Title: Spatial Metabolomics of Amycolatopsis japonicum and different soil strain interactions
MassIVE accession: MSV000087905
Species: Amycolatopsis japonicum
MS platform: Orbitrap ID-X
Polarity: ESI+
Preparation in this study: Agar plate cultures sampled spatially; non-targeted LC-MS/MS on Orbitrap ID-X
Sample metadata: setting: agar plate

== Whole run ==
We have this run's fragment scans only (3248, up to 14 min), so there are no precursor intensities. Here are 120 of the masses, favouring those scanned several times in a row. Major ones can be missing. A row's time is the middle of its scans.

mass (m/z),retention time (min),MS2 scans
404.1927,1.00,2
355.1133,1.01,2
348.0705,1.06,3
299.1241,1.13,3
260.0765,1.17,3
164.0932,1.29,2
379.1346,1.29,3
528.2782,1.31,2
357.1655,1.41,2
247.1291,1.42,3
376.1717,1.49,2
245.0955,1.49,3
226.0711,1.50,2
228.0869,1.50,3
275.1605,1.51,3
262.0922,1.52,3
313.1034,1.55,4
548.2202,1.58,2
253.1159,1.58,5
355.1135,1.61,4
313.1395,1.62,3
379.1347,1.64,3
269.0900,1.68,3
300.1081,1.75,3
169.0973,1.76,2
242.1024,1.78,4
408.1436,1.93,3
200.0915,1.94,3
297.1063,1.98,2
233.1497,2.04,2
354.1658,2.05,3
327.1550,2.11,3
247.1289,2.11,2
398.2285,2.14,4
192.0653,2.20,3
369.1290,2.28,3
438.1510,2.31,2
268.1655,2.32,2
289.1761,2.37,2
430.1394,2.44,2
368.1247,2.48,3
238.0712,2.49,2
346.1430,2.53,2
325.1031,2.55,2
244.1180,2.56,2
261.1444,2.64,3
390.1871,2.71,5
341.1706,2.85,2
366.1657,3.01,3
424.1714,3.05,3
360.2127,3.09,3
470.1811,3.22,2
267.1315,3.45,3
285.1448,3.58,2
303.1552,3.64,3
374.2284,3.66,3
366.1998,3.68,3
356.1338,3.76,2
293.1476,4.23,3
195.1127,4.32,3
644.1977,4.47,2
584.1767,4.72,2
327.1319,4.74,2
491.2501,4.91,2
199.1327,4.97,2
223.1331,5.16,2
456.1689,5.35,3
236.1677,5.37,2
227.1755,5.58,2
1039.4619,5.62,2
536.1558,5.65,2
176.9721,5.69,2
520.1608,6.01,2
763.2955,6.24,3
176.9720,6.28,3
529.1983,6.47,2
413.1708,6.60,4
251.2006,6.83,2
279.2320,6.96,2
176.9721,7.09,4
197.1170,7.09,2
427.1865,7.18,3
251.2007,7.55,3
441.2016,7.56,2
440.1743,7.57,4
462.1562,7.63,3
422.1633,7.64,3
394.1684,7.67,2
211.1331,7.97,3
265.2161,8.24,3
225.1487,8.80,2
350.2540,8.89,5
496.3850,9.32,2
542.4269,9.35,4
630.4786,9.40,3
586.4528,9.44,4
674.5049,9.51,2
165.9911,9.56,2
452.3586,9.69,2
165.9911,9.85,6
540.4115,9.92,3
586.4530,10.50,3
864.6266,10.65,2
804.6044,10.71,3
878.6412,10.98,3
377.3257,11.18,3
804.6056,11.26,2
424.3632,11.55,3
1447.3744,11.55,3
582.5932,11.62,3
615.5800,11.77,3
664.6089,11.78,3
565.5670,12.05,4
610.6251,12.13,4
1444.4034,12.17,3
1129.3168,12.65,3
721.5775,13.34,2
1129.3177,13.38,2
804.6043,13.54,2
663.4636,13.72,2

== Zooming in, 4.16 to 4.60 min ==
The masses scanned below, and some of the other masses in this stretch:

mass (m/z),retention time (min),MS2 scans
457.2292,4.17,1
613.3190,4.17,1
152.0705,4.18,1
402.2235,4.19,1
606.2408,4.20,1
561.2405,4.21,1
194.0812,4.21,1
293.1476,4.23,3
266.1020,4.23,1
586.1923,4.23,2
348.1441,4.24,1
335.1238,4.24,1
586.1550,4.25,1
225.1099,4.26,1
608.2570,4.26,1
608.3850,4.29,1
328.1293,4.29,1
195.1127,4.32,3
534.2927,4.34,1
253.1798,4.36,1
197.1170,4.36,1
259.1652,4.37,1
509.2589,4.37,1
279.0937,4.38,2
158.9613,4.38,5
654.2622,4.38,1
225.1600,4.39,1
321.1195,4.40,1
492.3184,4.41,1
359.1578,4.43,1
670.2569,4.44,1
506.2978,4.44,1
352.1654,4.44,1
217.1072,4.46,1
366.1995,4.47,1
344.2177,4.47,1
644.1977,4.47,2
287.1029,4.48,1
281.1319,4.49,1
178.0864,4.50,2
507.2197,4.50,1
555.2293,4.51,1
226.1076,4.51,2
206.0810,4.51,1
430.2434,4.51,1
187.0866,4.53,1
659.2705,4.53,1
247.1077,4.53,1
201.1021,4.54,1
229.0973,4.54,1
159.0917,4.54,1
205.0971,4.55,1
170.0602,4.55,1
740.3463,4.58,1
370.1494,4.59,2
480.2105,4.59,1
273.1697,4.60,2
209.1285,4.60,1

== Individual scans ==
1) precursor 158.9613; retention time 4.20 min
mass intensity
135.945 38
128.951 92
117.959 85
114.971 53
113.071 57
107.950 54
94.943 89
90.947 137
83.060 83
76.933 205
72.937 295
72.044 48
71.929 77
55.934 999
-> Reads as salt cluster ion.

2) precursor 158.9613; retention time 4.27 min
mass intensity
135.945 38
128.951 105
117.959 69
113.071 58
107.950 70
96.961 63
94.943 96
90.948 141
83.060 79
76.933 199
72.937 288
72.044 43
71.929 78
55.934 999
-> Reads as salt cluster ion.

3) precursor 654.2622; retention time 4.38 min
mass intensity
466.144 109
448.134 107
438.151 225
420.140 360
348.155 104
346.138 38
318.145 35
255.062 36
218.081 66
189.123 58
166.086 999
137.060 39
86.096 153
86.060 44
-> Low-mass fragments fit 166.086 C9H12NO2+, 86.096 C5H12N+. Possible markers: 86.096 (leucine or isoleucine immonium).

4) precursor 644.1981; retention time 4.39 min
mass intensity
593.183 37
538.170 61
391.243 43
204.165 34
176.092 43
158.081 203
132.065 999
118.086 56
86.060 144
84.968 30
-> Low-mass fragments fit 158.081 C7H12NO3+, 132.065 C5H10NO3+, 118.086 C5H12NO2+, 86.060 C4H8NO+.

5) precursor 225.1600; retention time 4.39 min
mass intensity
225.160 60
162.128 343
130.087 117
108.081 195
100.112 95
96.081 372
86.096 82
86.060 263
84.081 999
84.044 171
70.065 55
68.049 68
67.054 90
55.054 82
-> Composition C12H21N2O2+; not identified further. Likely class: Carboxylic acids and derivatives.
Fragment ions: 55.054: C4H7+; 67.054: C5H7+; 68.049: C4H6N+; 70.065: C4H8N+; 84.044: C4H6NO+; 84.081: C5H10N+; 86.060: C4H8NO+; 86.096: C5H12N+; 96.081: C6H10N+; 100.112: C6H14N+; 108.081: C7H10N+; 130.087: C6H12NO2+ (loss of C6H9N); 162.128: C11H16N+ (loss of CH5NO2); 225.160: C12H21N2O2+ (precursor)

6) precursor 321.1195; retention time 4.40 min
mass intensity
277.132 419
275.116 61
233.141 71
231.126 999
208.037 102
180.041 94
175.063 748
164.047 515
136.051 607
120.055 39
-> Likely formula C14H16N4O5 ([M+H]+, ion C14H17N4O5+). Likely class: Carboxylic acids and derivatives.
Fragment ions: 164.047: C9H8O3+•; 175.063: C10H9NO2+•; 208.037: C10H8O5+•

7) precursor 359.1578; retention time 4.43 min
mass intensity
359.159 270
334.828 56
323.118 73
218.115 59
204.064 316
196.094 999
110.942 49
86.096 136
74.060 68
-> Likely formula C17H24N2O5 ([M+Na]+, ion C17H24N2NaO5+).
Fragment ions: 74.060: C3H8NO+; 86.096: C5H12N+; 196.094: C8H15NNaO3+; 204.064: C9H11NNaO3+; 218.115: C11H17NNaO2+; 359.159: C17H24N2NaO5+ (precursor)

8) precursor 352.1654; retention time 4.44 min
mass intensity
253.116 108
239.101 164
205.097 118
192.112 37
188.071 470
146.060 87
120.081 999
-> [M+H]+ of C20H21N3O3: H-phe-trp-oh, NC(Cc1ccccc1)C(=O)NC(Cc1c[nH]c2ccccc12)C(=O)O, or an isomer much like it. Likely class: Carboxylic acids and derivatives.
Fragment ions: 120.081: C8H10N+; 146.060: C9H8NO+; 188.071: C11H10NO2+; 205.097: C11H13N2O2+

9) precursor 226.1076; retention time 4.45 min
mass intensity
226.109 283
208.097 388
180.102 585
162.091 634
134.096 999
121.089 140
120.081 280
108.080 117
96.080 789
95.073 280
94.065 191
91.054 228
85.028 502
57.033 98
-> Tentatively 2-(2,5-dimethylpyrrol-1-yl)pentanedioic acid, Cc1ccc(C)n1C(CCC(=O)O)C(=O)O or a related isomer (C11H15NO4, [M+H]+).
Fragment ions: 57.033: C3H5O+; 85.028: C4H5O2+; 91.054: C7H7+; 94.065: C6H8N+; 96.080: C6H10N+; 108.080: C7H10N+; 120.081: C8H10N+; 121.089: C8H11N+•; 134.096: C9H12N+ (loss of C2H4O4); 162.091: C10H12NO+ (loss of CH2O2 + H2O); 180.102: C10H14NO2+ (loss of CH2O2); 208.097: C11H14NO3+ (loss of H2O); 226.109: C11H16NO4+ (precursor)
Ranked candidates for C11H15NO4 [M+H]+: 2-(2,5-dimethylpyrrol-1-yl)pentanedioic acid, Cc1ccc(C)n1C(CCC(=O)O)C(=O)O, p=30%; something else, p=70%

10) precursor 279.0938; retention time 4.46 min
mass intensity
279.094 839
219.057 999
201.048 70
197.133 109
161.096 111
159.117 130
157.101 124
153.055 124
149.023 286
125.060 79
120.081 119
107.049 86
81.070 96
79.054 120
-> Low-mass fragments fit 153.055 C8H9O3+, 125.060 C7H9O2+, 120.081 C8H10N+, 107.049 C7H7O+, 81.070 C6H9+, 79.054 C6H7+.

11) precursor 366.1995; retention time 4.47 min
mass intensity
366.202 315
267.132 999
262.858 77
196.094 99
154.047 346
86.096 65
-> Likely formula C16H29N3O5 ([M+Na]+, ion C16H29N3NaO5+).
Fragment ions: 86.096: C5H12N+; 154.047: C5H9NNaO3+; 196.094: C8H15NNaO3+; 267.132: C11H20N2NaO4+ (loss of C5H9NO); 366.202: C16H29N3NaO5+ (precursor)
Ranked candidates for C16H29N3O5 [M+Na]+: CC(C)CC(N)C(=O)NC(C(=O)N1CC(O)CC1C(=O)O)C(C)C (in silico), p=10%; something else, p=90%

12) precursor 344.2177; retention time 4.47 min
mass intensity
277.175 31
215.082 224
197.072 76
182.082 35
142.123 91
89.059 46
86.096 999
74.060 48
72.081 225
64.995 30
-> Appears at about the same time as scan 11, and together they fit one molecule, C16H29N3O5, as [M+Na]+ there and [M+H]+ here. So this ion is probably C16H30N3O5+.
Fragment ions: 72.081: C4H10N+; 74.060: C3H8NO+; 86.096: C5H12N+; 89.059: C4H9O2+; 142.123: C8H16NO+

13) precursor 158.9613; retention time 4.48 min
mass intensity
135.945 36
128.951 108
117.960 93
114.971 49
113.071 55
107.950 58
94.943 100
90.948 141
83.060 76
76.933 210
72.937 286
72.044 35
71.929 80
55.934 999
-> Reads as salt cluster ion.

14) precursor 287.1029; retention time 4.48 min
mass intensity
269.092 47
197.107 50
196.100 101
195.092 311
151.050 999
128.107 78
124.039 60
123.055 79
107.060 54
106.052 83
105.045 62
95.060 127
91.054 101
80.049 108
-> Likely formula C15H14N2O4 ([M+H]+, ion C15H15N2O4+).
Fragment ions: 80.049: C5H6N+; 91.054: C7H7+; 95.060: C5H7N2+; 105.045: C6H5N2+; 107.060: C6H7N2+; 123.055: C6H7N2O+; 124.039: C6H6NO2+; 151.050: C7H7N2O2+; 195.092: C13H11N2+ (loss of C2H4O4); 196.100: C13H12N2+•; 197.107: C13H13N2+ (loss of C2H2O4); 269.092: C15H13N2O3+ (loss of H2O)

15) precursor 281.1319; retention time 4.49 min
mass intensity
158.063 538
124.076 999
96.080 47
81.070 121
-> Best ion formula, uncertain: C14H21N2O2S+.
Fragment ions: 81.070: C6H9+; 96.080: C6H10N+; 124.076: C7H10NO+; 158.063: C7H12NOS+

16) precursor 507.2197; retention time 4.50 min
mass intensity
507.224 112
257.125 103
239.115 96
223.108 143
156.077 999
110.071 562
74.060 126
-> Best ion formula, uncertain: C22H31N6O8+.
Fragment ions: 74.060: C3H8NO+; 110.071: C5H8N3+; 156.077: C6H10N3O2+; 223.108: C11H15N2O3+; 257.125: C10H17N4O4+; 507.224: C22H31N6O8+ (precursor)

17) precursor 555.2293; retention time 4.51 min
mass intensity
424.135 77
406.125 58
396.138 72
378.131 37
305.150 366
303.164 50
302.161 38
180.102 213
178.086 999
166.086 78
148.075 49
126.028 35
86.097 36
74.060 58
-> Low-mass fragments fit 166.086 C9H12NO2+, 74.060 C3H8NO+.

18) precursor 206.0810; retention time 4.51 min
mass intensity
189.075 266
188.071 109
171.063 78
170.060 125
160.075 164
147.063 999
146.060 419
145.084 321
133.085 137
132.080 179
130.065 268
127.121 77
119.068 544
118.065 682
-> Composition C11H12NO3+; not identified further. Much of the strong signal is not assigned to this ion.

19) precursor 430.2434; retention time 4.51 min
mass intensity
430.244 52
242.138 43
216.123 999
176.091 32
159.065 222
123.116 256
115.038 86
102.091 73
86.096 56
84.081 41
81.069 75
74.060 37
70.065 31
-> [M+H]+ of C21H35NO8, probably COC(=O)CCC(=O)OCCN1C(C)(C)CC(OC(=O)CCC(=O)OC)CC1(C)C.
Fragment ions: 81.069: C6H9+; 84.081: C5H10N+ tetrahydropyridinium (piperidine type); 86.096: C5H12N+; 102.091: C5H12NO+; 115.038: C5H7O3+; 123.116: C9H15+; 159.065: C7H11O4+; 216.123: C10H18NO4+; 242.138: C12H20NO4+; 430.244: C21H36NO8+ (precursor)
Ranked candidates for C21H35NO8 [M+H]+: COC(=O)CCC(=O)OCCN1C(C)(C)CC(OC(=O)CCC(=O)OC)CC1(C)C, p=77%; something else, p=23%

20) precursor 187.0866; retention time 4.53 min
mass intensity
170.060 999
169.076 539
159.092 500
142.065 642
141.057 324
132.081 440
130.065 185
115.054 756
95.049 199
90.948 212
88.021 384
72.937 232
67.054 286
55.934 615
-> Composition C11H11N2O+; not identified further. May be an in-source fragment.
Fragment ions: 67.054: C5H7+; 95.049: C6H7O+ (loss of C5H4N2); 115.054: C9H7+ (loss of C2H4N2O); 130.065: C9H8N+ (loss of C2H3NO); 132.081: C9H10N+ (loss of C2HNO); 141.057: C10H7N+•; 142.065: C10H8N+ (loss of CH3NO); 159.092: C10H11N2+ (loss of CO); 169.076: C11H9N2+ (loss of H2O); 170.060: C11H8NO+ (loss of NH3)

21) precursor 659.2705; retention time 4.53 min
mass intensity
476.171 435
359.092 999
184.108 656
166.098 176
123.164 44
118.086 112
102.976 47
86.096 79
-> Low-mass fragments fit 166.098 C8H12N3O+, 118.086 C5H12NO2+, 86.096 C5H12N+.

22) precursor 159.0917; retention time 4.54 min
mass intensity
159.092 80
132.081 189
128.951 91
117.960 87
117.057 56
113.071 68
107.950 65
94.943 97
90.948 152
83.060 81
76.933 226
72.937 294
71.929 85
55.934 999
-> Best ion formula, uncertain: C10H11N2+. This scan alone may not settle the call. Much of the strong signal is not assigned to this ion.

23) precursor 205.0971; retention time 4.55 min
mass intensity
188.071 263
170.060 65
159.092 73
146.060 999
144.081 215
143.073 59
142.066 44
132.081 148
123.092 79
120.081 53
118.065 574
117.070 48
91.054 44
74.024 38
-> Likely formula C11H12N2O2 ([M+H]+, ion C11H13N2O2+).
Fragment ions: 91.054: C7H7+; 117.070: C9H9+ (loss of C2H4N2O2); 118.065: C8H8N+ (loss of C3H5NO2); 120.081: C8H10N+ (loss of C3H3NO2); 123.092: C7H11N2+ (loss of C4H2O2); 132.081: C9H10N+ (loss of C2H3NO2); 142.066: C10H8N+ (loss of CH5NO2); 144.081: C10H10N+ (loss of CH3NO2); 146.060: C9H8NO+ (loss of C2H5NO); 159.092: C10H11N2+ (loss of CH2O2); 170.060: C11H8NO+ (loss of H2O + NH3); 188.071: C11H10NO2+ (loss of NH3)

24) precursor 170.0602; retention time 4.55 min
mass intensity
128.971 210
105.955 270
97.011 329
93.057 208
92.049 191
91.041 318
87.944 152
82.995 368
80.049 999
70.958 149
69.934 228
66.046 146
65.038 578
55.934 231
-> Best ion formula, uncertain: C11H8NO+. May be an in-source fragment.

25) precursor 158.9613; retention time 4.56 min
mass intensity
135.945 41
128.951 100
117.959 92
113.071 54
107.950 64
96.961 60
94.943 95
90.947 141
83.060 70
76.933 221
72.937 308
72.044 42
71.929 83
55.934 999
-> Reads as salt cluster ion.

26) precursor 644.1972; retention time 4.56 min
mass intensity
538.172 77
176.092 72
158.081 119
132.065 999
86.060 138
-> Candidate ion formulas, none certain: C31H34NO14+, score 0.80. If C31H34NO14+: assigned ions: 538.172 C28H28NO10+, 176.092 C7H14NO4+, 158.081 C7H12NO3+.

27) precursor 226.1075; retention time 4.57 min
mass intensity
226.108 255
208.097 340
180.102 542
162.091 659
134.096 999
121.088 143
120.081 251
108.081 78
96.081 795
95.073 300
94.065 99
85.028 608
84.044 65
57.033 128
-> Tentatively 2-(2,5-dimethylpyrrol-1-yl)pentanedioic acid, Cc1ccc(C)n1C(CCC(=O)O)C(=O)O or a related isomer (C11H15NO4, [M+H]+).
Fragment ions: 57.033: C3H5O+; 84.044: C4H6NO+; 85.028: C4H5O2+; 94.065: C6H8N+; 96.081: C6H10N+; 108.081: C7H10N+; 120.081: C8H10N+; 121.088: C8H11N+•; 134.096: C9H12N+ (loss of C2H4O4); 162.091: C10H12NO+ (loss of CH2O2 + H2O); 180.102: C10H14NO2+ (loss of CH2O2); 208.097: C11H14NO3+ (loss of H2O); 226.108: C11H16NO4+ (precursor)
Ranked candidates for C11H15NO4 [M+H]+: 2-(2,5-dimethylpyrrol-1-yl)pentanedioic acid, Cc1ccc(C)n1C(CCC(=O)O)C(=O)O, p=30%; something else, p=70%

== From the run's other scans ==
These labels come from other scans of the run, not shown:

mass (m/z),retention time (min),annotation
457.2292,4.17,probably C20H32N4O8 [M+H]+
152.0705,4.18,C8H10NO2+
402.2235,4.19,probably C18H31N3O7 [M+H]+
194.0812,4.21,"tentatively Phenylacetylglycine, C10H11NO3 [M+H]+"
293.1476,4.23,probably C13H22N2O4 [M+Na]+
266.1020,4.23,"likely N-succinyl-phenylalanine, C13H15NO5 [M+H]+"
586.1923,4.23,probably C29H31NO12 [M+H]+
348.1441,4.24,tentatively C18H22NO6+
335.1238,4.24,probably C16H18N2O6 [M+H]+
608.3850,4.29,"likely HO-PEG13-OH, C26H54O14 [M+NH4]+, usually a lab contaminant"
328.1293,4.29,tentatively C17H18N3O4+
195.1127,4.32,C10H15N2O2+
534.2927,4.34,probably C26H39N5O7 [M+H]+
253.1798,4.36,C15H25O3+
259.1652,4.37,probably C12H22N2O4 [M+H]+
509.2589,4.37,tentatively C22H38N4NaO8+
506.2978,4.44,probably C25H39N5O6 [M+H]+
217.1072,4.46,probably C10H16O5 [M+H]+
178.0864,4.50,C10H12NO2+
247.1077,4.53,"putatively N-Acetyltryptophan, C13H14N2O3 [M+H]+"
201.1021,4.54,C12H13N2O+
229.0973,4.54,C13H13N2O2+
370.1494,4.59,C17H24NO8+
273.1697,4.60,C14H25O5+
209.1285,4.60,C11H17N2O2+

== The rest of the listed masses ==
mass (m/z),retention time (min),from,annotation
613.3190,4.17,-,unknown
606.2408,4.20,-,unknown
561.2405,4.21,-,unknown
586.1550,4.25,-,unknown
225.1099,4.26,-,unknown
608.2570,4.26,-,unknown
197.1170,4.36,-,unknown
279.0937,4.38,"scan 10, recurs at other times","unknown (perhaps background, or a peak's tail)"
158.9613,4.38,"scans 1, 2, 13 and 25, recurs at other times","probably a salt cluster ion (perhaps background, or a peak's tail)"
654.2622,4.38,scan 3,unknown
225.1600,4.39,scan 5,C12H21N2O2+
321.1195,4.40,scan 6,probably C14H16N4O5 [M+H]+
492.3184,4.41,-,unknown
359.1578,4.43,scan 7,probably C17H24N2O5 [M+Na]+
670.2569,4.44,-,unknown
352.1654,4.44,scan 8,"H-phe-trp-oh or an isomer, C20H21N3O3 [M+H]+"
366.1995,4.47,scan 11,probably C16H29N3O5 [M+Na]+
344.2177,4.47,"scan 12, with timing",probably [M+H]+ of the molecule that gives 366.1995 (C16H29N3O5)
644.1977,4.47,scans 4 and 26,unknown
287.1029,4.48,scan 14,probably C15H14N2O4 [M+H]+
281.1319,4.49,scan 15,tentatively C14H21N2O2S+
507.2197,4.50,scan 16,tentatively C22H31N6O8+
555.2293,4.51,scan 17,unknown
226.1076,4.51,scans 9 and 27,"tentatively 2-(2,5-dimethylpyrrol-1-yl)pentanedioic acid or an isomer, C11H15NO4 [M+H]+"
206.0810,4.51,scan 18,probably C11H12NO3+ (the spectrum may be mixed)
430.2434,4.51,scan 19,"likely COC(=O)CCC(=O)OCCN1C(C)(C)CC(OC(=O)CCC(=O)OC)CC1(C)C, C21H35NO8 [M+H]+, usually a lab contaminant"
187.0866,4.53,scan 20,C11H11N2O+
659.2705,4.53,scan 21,unknown
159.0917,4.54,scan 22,tentatively C10H11N2+ (the spectrum may be mixed)
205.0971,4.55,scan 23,probably C11H12N2O2 [M+H]+
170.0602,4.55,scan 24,tentatively C11H8NO+
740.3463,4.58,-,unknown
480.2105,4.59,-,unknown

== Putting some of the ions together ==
- At 4.47 min, 2 masses probably come from one molecule, C16H29N3O5: 366.1995 [M+Na]+ and 344.2177 [M+H]+.